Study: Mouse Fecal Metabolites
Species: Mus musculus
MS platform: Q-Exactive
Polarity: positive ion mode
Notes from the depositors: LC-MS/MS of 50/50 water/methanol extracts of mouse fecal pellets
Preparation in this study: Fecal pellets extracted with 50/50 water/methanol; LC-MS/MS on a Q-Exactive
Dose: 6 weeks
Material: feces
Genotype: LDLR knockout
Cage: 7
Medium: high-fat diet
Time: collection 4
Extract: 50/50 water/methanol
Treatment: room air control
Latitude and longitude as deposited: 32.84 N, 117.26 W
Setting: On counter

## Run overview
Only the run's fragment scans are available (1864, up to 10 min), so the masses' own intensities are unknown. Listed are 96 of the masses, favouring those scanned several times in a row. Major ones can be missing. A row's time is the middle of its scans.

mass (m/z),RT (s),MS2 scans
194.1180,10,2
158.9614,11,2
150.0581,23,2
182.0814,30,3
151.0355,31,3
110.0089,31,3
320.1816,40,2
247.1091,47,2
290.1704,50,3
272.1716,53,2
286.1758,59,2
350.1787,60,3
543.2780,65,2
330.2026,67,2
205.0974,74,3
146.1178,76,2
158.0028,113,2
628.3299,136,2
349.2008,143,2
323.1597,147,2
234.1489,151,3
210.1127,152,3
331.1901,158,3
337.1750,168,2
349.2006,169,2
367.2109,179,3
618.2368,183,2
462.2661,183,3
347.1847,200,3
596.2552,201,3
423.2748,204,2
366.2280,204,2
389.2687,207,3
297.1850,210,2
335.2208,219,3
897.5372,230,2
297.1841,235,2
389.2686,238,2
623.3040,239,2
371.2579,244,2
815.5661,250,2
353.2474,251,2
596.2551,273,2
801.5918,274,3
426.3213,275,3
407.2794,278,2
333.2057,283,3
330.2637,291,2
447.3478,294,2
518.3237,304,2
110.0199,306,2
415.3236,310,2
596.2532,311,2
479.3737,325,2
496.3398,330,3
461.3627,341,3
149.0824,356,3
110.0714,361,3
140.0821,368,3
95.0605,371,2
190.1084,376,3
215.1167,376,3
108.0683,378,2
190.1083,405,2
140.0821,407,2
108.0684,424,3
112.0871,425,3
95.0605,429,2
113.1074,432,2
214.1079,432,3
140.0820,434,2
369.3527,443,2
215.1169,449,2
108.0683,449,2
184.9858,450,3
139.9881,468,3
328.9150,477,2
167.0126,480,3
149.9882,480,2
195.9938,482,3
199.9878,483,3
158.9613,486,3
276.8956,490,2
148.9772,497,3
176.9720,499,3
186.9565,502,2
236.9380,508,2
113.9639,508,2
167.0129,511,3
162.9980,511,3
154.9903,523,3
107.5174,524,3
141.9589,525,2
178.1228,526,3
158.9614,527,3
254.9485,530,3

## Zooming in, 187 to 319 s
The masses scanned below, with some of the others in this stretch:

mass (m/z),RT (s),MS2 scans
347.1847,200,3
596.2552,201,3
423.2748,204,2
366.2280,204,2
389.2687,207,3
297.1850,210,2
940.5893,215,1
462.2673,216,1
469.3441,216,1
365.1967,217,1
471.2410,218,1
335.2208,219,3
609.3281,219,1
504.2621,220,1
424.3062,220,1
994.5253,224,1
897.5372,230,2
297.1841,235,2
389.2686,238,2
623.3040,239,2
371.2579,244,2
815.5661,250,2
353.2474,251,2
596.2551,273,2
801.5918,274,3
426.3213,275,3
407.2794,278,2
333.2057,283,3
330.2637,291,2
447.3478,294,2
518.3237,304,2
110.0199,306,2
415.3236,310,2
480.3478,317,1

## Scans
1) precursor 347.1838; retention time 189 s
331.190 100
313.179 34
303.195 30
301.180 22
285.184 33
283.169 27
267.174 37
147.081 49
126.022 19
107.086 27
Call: The ion is C20H27O5+.
Assigned peaks: m/z 107.086 C8H11+; m/z 147.081 C10H11O+; m/z 267.174 C19H23O+; m/z 283.169 C19H23O2+; m/z 285.184 C19H25O2+; m/z 301.180 C19H25O3+; m/z 303.195 C19H27O3+

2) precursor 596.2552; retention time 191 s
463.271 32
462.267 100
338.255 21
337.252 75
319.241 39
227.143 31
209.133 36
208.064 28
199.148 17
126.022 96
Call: Tentatively 3-Sulfocholyltaurine, CC(CCC(=O)NCCS(=O)(=O)O)C1CCC2C3C(O)CC4CC(OS(=O)(=O)O)CCC4(C)C3CC(O)C12C or a related isomer (C26H45NO10S2, [M+H]+). Class: Steroids and steroid derivatives.
Assigned peaks: m/z 126.022 C2H8NO3S+; m/z 199.148 C15H19+; m/z 208.064 C7H14NO4S+; m/z 209.133 C16H17+; m/z 227.143 C16H19O+; m/z 319.241 C24H31+; m/z 337.252 C24H33O+
Candidates for C26H45NO10S2 [M+H]+, with the chance of each: 3-Sulfocholyltaurine, CC(CCC(=O)NCCS(=O)(=O)O)C1CCC2C3C(O)CC4CC(OS(=O)(=O)O)CCC4(C)C3CC(O)C12C, p=40%; CC(CCC(=O)NCCS(=O)(=O)O)C1CCC2C3C(OS(=O)(=O)O)CC4CC(O)CCC4(C)C3CC(O)C12C, p=13%; CC(CCC(=O)NCCS(=O)(=O)O)C1CCC2C3C(OS(=O)(=O)O)C(O)C4CC(O)CCC4(C)C3CCC12C, p=6%; something else, p=41%

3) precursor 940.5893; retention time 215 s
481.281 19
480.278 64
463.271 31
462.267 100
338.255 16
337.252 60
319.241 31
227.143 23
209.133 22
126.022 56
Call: Unassigned.

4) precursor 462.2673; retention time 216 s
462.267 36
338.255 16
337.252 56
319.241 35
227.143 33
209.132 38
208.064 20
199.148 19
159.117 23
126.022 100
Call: Tentative composition C26H40NO4S+.
Assigned peaks: m/z 126.022 C2H8NO3S+; m/z 159.117 C12H15+; m/z 199.148 C15H19+; m/z 208.064 C7H14NO4S+; m/z 209.132 C16H17+; m/z 227.143 C16H19O+; m/z 319.241 C24H31+; m/z 337.252 C24H33O+; m/z 462.267 C26H40NO4S+ precursor

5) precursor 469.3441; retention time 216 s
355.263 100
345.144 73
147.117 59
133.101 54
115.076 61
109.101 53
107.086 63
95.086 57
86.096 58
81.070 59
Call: Small ions: 147.117 C11H15+, 133.101 C10H13+, 115.076 C6H11O2+, 109.101 C8H13+, 107.086 C8H11+, 95.086 C7H11+, 86.096 C5H12N+, 81.070 C6H9+. Commonly read as 86.096 (leucine or isoleucine immonium), though other structures fit.

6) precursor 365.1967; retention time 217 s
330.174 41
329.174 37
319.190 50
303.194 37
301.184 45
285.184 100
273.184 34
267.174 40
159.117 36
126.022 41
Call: C20H29O6+; most likely C20H28O6 as [M+H]+. No structure assigned.
Assigned peaks: m/z 159.117 C12H15+; m/z 267.174 C19H23O+; m/z 273.184 C18H25O2+; m/z 285.184 C19H25O2+; m/z 303.194 C19H27O3+; m/z 319.190 C19H27O4+; m/z 329.174 C20H25O4+

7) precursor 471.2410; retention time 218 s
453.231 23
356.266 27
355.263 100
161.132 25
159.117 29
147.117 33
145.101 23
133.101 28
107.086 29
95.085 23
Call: Tentative composition C24H39O7S+. Class: Steroids and steroid derivatives.
Assigned peaks: m/z 95.085 C7H11+; m/z 107.086 C8H11+; m/z 133.101 C10H13+; m/z 145.101 C11H13+; m/z 147.117 C11H15+; m/z 159.117 C12H15+; m/z 161.132 C12H17+; m/z 453.231 C24H37O6S+

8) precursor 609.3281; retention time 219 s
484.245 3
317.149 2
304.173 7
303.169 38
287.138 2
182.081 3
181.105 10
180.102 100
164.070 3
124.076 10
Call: Tentative composition C33H45N4O7+.
Assigned peaks: m/z 124.076 C7H10NO+; m/z 180.102 C10H14NO2+; m/z 303.169 C17H23N2O3+

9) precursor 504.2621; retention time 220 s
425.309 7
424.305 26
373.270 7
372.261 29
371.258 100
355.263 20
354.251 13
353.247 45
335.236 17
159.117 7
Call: Tentative composition C24H42NO8S+.

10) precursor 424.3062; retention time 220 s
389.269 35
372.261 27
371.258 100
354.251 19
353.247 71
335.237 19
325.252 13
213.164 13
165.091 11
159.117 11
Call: Likely 3-alpha-7-beta-12-keto, CC(CCC(=O)O)C1CCC2C3C(O)CC4CC(O)CCC4(C)C3CC(=O)C12C or a close isomer (C24H38O5, [M+NH4]+). Class: Steroids and steroid derivatives.
Assigned peaks: m/z 159.117 C12H15+; m/z 165.091 C10H13O2+; m/z 213.164 C16H21+; m/z 325.252 C23H33O+; m/z 335.237 C24H31O+; m/z 353.247 C24H33O2+; m/z 371.258 C24H35O3+; m/z 389.269 C24H37O4+
Candidates for C24H38O5 [M+NH4]+, with the chance of each: 3-alpha-7-beta-12-keto, CC(CCC(=O)O)C1CCC2C3C(O)CC4CC(O)CCC4(C)C3CC(=O)C12C, p=47%; CC(CCC(=O)O)C1CCC2C3C(=O)C(O)C4CC(O)CCC4(C)C3CCC12C, p=5%; 3alpha,12beta-Dihydroxy-11-oxo-5beta-cholan-24-oic Acid, CC(CCC(=O)O)C1CCC2C3CCC4CC(O)CCC4(C)C3C(=O)C(O)C12C, p=4%; CC(CCC(=O)O)C1CCC2C3OC(=O)CC4CC(O)CCC4(C)C3CCC12C, p=3%; CC(CCC(=O)O)C1CC(=O)C2C3CCC4CC(O)CCC4(C)C3CC(O)C12C, p=3%; something else, p=38%

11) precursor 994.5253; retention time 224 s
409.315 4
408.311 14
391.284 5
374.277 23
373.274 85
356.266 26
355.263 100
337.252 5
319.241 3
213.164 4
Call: Tentative composition C48H84NO16S2+. This ion alone may not settle the call.
Assigned peaks: m/z 337.252 C24H33O+; m/z 355.263 C24H35O2+; m/z 373.274 C24H37O3+; m/z 391.284 C24H39O4+; m/z 408.311 C24H42NO4+

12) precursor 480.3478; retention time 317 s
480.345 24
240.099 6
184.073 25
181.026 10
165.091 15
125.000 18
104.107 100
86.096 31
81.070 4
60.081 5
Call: Lipid LPC O-16:1 (C24H50NO6P, [M+H]+), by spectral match. Double-bond position and branching are not determined.
Assigned peaks: m/z 60.081 C3H10N+; m/z 81.070 C6H9+; m/z 86.096 C5H12N+; m/z 104.107 C5H14NO+; m/z 125.000 C2H6O4P+; m/z 165.091 C10H13O2+; m/z 181.026 C5H10O5P+; m/z 184.073 C5H15NO4P+; m/z 240.099 C8H19NO5P+; m/z 480.345 C24H51NO6P+ precursor

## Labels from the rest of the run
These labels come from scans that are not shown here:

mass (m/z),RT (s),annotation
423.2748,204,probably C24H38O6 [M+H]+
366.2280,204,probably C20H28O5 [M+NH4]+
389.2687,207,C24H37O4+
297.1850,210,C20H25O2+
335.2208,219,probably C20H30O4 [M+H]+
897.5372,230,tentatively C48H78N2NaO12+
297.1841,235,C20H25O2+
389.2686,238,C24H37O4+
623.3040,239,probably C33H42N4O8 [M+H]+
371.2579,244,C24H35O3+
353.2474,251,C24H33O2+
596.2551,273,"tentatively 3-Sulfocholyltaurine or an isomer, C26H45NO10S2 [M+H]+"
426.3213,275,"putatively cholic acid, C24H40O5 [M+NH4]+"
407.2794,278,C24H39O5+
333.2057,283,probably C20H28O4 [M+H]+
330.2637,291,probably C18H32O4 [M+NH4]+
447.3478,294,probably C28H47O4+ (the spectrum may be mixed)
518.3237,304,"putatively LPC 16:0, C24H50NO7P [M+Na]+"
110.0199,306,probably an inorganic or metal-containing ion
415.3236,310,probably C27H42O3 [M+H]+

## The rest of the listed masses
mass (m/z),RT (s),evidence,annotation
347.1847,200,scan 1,C20H27O5+
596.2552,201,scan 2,"tentatively 3-Sulfocholyltaurine or an isomer, C26H45NO10S2 [M+H]+"
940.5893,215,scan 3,unknown
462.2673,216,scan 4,tentatively C26H40NO4S+
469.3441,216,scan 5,unknown
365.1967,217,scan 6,probably C20H28O6 [M+H]+
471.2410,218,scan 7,tentatively C24H39O7S+
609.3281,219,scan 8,tentatively C33H45N4O7+
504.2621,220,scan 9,tentatively C24H42NO8S+
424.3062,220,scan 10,"likely 3-alpha-7-beta-12-keto or an isomer, C24H38O5 [M+NH4]+"
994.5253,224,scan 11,tentatively C48H84NO16S2+
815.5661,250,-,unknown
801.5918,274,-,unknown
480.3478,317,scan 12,"putatively LPC O-16:1, C24H50NO6P [M+H]+"